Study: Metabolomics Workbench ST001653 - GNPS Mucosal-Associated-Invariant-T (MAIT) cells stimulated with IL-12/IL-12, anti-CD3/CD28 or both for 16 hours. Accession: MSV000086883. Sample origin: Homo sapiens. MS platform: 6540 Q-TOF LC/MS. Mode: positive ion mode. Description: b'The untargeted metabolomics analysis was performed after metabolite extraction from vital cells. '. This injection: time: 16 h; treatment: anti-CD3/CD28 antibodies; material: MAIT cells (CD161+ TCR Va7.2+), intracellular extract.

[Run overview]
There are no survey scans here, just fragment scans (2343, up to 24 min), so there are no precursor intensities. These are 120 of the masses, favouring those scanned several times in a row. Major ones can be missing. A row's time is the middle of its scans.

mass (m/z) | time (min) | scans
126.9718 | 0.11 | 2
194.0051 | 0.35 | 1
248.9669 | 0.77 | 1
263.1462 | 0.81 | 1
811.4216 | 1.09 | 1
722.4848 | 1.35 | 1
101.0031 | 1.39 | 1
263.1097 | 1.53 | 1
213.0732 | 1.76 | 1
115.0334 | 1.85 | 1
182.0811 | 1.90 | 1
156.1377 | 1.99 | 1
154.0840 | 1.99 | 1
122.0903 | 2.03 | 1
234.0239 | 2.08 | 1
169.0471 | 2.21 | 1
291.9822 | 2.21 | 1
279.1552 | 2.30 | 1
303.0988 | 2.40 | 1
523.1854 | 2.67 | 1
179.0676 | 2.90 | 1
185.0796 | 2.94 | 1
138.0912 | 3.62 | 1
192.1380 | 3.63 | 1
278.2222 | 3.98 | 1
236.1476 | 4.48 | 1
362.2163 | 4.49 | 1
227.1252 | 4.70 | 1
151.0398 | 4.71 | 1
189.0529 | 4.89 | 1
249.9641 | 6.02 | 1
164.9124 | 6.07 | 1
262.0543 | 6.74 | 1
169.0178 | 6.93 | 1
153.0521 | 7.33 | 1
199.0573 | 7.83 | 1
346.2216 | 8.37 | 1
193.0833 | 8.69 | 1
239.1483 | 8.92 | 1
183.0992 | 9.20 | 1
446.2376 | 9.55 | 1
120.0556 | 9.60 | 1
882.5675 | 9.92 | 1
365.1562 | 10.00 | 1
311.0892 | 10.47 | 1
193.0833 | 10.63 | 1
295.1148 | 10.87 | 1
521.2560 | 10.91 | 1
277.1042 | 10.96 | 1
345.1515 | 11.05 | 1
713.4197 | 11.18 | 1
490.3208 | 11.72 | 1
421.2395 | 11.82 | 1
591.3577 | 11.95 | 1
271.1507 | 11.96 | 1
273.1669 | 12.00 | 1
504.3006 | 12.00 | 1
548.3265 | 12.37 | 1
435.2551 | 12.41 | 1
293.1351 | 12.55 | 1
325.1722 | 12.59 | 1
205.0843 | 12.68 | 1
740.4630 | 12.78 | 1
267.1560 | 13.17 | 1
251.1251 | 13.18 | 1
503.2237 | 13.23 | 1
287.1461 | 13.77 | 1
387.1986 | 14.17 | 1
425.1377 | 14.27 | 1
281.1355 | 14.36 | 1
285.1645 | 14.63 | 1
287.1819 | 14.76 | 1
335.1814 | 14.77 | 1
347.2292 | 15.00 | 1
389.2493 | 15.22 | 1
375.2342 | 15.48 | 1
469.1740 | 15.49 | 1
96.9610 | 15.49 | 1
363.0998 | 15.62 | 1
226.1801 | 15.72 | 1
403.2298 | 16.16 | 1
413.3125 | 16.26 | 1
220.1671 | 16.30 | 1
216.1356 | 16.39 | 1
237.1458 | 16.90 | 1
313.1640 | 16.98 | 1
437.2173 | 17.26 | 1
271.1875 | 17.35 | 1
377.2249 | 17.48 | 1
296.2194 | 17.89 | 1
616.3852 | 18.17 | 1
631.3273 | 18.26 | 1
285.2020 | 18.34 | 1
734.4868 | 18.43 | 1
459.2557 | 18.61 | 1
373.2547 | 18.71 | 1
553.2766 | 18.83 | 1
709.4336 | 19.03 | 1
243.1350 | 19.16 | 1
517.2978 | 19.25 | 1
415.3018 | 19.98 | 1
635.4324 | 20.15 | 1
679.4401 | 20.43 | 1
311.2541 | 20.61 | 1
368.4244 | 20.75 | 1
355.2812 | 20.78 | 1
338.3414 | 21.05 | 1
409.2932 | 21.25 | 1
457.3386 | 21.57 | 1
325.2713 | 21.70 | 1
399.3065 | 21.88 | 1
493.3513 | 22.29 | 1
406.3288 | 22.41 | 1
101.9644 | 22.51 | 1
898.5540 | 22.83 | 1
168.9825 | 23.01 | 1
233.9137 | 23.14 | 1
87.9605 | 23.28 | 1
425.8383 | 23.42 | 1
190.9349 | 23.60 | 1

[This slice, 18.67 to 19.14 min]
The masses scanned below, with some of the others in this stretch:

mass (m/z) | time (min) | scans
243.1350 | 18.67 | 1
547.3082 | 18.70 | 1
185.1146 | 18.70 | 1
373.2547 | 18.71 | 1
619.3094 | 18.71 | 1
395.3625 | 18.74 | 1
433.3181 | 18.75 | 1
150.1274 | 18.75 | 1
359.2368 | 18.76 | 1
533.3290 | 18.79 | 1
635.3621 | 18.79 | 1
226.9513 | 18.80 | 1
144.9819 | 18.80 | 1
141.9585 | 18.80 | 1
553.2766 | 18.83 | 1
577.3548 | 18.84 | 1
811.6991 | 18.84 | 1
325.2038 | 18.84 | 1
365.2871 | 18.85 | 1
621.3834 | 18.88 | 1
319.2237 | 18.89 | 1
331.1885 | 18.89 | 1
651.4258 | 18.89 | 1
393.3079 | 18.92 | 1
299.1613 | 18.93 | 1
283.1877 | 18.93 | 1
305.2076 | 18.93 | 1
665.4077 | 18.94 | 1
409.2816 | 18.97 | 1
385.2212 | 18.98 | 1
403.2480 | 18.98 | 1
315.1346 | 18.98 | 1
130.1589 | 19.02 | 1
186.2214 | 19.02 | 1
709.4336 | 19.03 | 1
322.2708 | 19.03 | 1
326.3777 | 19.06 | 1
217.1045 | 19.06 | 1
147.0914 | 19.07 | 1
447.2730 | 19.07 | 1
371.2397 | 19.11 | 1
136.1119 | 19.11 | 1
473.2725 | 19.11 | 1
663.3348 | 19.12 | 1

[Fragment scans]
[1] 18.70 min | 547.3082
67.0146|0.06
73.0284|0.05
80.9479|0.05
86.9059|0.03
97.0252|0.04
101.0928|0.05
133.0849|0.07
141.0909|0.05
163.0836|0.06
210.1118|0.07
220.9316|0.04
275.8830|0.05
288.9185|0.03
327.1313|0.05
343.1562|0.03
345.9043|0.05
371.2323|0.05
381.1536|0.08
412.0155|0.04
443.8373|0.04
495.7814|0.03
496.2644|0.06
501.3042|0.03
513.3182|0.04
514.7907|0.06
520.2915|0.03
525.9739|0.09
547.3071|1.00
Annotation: Mass differences fit H2S to 513.3182, CH2O2 to 501.3042. Fragments with one fitting formula: 141.0909 C8H13O2+, 73.0284 C3H5O2+. No formula scored well. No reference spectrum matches.

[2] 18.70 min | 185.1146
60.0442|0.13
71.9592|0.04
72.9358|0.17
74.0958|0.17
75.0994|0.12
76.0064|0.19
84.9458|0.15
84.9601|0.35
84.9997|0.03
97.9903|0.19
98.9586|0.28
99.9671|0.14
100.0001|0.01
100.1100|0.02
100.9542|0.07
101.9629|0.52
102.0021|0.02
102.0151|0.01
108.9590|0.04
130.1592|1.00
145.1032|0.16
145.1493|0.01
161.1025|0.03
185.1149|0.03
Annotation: Fragments with one fitting formula: 74.0958 C4H12N+. No formula scored well. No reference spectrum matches.

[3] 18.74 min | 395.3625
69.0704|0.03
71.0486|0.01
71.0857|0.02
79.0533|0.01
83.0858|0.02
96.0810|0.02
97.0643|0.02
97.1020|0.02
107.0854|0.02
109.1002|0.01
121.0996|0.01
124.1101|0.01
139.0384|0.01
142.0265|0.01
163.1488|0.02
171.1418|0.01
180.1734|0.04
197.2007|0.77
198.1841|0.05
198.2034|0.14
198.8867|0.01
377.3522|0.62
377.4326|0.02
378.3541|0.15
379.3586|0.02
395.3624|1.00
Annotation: Best ion formula, uncertain: C24H47N2O2+.
Peak assignments:
395.3624 precursor
377.3522 C24H45N2O+
198.1841 C12H24NO+
197.2007 C12H25N2+
180.1734 C12H22N+

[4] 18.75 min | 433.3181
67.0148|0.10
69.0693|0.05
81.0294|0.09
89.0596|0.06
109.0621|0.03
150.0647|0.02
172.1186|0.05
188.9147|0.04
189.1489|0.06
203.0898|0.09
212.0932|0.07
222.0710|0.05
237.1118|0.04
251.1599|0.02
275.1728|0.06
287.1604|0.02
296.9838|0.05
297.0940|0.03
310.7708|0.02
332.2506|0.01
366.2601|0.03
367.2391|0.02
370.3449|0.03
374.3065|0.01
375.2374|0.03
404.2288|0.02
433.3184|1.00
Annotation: Best ion formula, uncertain: C24H46KN2O2+. Another ion of the same compound would help confirm this.

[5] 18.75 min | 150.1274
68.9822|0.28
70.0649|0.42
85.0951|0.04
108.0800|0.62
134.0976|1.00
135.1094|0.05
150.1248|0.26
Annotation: The ion is C10H16N+.

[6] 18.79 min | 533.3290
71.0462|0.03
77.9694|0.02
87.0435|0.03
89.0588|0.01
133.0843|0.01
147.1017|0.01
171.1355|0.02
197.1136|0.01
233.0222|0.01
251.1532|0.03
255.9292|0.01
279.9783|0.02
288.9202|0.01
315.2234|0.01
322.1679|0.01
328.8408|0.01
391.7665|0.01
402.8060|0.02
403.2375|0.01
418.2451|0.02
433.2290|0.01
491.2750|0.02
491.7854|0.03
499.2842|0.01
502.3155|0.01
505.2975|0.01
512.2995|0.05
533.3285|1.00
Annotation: Mass differences fit C2H4 to 505.2975. Fragments with one fitting formula: 147.1017 C7H15O3+, 89.0588 C4H9O2+, 87.0435 C4H7O2+. No formula scored well. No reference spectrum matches.

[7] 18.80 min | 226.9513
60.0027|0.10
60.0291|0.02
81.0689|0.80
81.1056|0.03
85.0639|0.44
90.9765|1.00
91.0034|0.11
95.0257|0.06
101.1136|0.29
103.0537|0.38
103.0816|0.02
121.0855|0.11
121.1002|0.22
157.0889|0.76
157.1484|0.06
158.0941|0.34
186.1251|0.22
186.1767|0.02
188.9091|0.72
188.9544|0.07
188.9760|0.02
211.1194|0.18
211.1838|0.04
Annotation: No formula scored well. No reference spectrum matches.

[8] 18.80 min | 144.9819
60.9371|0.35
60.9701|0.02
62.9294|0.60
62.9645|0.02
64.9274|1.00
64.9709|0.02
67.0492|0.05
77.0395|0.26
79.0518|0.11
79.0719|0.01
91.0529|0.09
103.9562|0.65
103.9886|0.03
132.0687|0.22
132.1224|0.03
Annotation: Reads as inorganic or metal-containing ion.

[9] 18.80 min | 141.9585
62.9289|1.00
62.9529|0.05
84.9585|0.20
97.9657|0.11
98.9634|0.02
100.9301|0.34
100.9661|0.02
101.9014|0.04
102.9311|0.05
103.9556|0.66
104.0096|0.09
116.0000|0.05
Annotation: Reads as inorganic or metal-containing ion.

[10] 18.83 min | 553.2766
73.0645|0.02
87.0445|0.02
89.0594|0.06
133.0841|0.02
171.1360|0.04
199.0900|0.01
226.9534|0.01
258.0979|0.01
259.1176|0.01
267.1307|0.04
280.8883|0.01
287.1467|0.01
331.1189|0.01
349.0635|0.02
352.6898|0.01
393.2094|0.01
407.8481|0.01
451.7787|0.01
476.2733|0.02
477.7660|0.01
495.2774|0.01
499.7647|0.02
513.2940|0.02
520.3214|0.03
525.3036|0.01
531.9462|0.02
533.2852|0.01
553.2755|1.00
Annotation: Best ion formula, uncertain: C30H42NaO8+.

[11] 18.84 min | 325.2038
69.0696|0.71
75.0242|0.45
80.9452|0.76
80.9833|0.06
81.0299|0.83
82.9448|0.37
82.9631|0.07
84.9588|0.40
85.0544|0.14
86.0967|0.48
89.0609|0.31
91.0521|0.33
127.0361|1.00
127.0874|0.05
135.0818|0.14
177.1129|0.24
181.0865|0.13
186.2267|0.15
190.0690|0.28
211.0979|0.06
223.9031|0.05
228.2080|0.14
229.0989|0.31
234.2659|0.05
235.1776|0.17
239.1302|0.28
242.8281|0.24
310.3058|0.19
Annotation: Fragments with one fitting formula: 86.0967 C5H12N+, 69.0696 C5H9+. No formula scored well. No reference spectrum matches.

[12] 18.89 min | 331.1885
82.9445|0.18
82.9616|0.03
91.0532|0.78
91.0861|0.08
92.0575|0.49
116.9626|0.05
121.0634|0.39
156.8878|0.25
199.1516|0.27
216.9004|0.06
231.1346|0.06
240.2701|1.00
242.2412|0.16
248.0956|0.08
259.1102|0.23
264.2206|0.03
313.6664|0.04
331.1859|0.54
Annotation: Fragments with one fitting formula: 91.0861 C3H11N2O+, 91.0532 C7H7+. No formula scored well. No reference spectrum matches.

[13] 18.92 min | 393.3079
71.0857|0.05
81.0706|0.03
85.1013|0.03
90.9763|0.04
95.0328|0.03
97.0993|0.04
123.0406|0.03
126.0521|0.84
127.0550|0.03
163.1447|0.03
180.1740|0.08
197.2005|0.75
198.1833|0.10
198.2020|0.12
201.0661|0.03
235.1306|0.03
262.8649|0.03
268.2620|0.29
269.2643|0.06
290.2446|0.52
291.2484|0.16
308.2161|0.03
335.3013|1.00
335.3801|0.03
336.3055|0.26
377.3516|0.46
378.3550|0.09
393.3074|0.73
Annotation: Tentatively Myristamidopropyl betaine, CCCCCCCCCCCCCC(=O)NCCC[N+](C)(C)CC(=O)[O-] or a related isomer (C21H42N2O3, [M+Na]+). Likely class: Carboxylic acids and derivatives. This scan alone may not settle the call.
Peak assignments:
393.3074 precursor
335.3013 C19H40N2NaO+
290.2446 C17H33NNaO+
268.2620 C17H34NO+
197.2005 C12H25N2+
180.1740 C12H22N+
126.0521 C4H9NNaO2+
71.0857 C5H11+

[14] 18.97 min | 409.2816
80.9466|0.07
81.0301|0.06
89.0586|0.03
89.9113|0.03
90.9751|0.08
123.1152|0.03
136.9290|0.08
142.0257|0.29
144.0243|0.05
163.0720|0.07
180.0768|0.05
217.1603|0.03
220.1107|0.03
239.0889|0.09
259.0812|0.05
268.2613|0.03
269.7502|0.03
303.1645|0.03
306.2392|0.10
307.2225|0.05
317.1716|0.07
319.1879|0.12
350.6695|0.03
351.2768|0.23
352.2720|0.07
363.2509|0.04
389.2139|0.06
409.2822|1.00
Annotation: Comes out with scan 13, and the two masses fit one molecule, C21H42N2O3, as [M+Na]+ there and [M+K]+ here. Going by this scan only: Mass differences fit C2H8NO4P to 268.2613. Fragments with one fitting formula: 89.0586 C4H9O2+. No formula scored well. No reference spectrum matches.

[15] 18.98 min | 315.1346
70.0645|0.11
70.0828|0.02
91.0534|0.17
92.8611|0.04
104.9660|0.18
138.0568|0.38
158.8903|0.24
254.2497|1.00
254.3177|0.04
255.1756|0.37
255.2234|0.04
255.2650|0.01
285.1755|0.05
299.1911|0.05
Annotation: Fragments with one fitting formula: 91.0534 C7H7+, 70.0645 C4H8N+. No formula scored well. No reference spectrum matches.

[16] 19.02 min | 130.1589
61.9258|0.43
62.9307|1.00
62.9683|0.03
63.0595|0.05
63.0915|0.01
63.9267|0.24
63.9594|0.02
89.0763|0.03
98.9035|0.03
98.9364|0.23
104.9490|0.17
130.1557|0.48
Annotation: Best ion formula, uncertain: C8H20N+. Possibly formed in the source. Some main peaks are unassigned, so the spectrum may be mixed.

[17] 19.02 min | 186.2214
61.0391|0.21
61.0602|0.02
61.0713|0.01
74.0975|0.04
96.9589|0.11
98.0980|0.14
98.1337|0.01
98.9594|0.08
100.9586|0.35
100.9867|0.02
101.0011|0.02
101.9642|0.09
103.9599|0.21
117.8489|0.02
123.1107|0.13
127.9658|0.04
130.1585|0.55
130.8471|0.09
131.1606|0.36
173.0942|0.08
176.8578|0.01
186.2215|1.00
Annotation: The ion is C12H28N+.

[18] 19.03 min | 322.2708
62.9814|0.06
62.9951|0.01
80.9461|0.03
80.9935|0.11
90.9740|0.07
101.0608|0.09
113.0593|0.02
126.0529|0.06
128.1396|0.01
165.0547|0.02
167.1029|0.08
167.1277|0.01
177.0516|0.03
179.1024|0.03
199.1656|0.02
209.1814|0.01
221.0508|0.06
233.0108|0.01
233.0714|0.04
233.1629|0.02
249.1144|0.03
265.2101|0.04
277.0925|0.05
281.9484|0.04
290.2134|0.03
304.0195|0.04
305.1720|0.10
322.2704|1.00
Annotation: Best ion formula, uncertain: C18H37NNaO2+. Another ion of the same compound would help confirm this.

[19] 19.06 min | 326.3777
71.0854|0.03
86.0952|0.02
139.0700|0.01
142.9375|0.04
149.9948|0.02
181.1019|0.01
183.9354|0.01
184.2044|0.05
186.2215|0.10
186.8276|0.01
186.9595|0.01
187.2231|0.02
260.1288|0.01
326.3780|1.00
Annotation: Didecyl-dimethylammonium, CCCCCCCCCC[N+](C)(C)CCCCCCCCCC or a close isomer (C22H48N, [M]+).

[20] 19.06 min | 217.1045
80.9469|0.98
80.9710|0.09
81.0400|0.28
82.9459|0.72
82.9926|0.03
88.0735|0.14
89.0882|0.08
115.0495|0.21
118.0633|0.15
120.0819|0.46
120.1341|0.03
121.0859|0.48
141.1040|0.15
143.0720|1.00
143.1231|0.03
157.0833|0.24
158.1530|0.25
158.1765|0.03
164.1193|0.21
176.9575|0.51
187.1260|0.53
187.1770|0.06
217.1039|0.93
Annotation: Mass differences fit C2H4O2 to 157.0833. Fragments with one fitting formula: 121.0859 C5H13O3+. No formula scored well. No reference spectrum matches.

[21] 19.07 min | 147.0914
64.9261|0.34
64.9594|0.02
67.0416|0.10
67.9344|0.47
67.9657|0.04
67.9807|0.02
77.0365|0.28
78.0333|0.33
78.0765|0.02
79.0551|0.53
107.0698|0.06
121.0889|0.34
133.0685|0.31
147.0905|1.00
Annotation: Ion C9H11N2+, likely [M+H]+ of C9H10N2; structure open.

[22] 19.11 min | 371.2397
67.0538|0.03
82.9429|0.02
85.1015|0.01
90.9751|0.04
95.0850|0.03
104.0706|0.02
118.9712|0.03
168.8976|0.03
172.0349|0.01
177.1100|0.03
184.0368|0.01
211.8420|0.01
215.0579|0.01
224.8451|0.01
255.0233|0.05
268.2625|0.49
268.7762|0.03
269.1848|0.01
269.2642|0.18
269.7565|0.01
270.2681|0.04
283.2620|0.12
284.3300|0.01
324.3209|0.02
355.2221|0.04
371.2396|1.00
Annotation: Fragments with one fitting formula: 95.0850 C7H11+, 67.0538 C5H7+. No formula scored well. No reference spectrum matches.

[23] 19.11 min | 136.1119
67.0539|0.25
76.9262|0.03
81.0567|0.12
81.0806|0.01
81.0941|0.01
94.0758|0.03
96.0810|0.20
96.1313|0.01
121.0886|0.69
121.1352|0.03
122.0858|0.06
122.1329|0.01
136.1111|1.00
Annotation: The ion is C9H14N+.
Peak assignments:
136.1111 precursor
121.0886 C8H11N+•
96.0810 C6H10N+
67.0539 C5H7+

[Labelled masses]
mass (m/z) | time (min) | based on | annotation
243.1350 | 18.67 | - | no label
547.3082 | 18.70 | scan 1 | no label
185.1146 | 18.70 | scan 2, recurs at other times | no label (perhaps background, or a peak's tail)
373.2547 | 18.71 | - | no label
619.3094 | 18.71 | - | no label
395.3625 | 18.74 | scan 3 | tentatively C24H47N2O2+
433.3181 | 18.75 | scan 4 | tentatively C24H46KN2O2+
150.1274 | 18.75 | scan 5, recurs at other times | probably C10H16N+ (perhaps background, or a peak's tail)
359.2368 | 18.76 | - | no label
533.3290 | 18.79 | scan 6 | no label
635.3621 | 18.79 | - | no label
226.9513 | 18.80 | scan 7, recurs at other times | no label (perhaps background, or a peak's tail)
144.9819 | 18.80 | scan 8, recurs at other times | probably an inorganic or metal-containing ion (perhaps background, or a peak's tail)
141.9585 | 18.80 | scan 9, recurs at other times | probably an inorganic or metal-containing ion (perhaps background, or a peak's tail)
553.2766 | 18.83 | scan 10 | tentatively C30H42NaO8+
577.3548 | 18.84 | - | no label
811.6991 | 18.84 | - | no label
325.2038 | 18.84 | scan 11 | no label
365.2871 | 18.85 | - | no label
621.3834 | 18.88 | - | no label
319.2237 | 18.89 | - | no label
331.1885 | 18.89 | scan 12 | no label
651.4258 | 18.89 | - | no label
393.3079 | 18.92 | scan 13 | tentatively Myristamidopropyl betaine or an isomer, C21H42N2O3 [M+Na]+, usually a lab contaminant
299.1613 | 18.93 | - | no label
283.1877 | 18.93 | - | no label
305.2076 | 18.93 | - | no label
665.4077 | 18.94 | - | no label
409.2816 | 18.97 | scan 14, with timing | probably [M+K]+ of the molecule that gives 393.3079 (tentatively Myristamidopropyl betaine or an isomer), usually a lab contaminant
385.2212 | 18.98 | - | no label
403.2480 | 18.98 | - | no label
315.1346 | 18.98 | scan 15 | no label
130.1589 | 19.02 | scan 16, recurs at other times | tentatively C8H20N+ (the spectrum may be mixed) (perhaps background, or a peak's tail)
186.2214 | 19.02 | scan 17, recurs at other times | probably C12H28N+ (perhaps background, or a peak's tail)
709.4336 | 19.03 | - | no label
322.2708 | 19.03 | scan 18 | tentatively C18H37NNaO2+
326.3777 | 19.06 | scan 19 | likely Didecyl-dimethylammonium or an isomer, C22H48N [M]+, usually a lab contaminant
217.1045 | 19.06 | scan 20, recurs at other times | no label (perhaps background, or a peak's tail)
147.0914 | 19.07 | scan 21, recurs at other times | probably C9H10N2 [M+H]+ (perhaps background, or a peak's tail)
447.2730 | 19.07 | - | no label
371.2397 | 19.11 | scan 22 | no label
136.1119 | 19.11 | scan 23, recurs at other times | C9H14N+ (perhaps background, or a peak's tail)
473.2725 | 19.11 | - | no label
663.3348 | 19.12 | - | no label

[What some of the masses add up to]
- At 18.92 min, 2 masses probably come from one molecule, tentatively Myristamidopropyl betaine or an isomer (C21H42N2O3), usually a lab contaminant: 393.3079 [M+Na]+ and 409.2816 [M+K]+.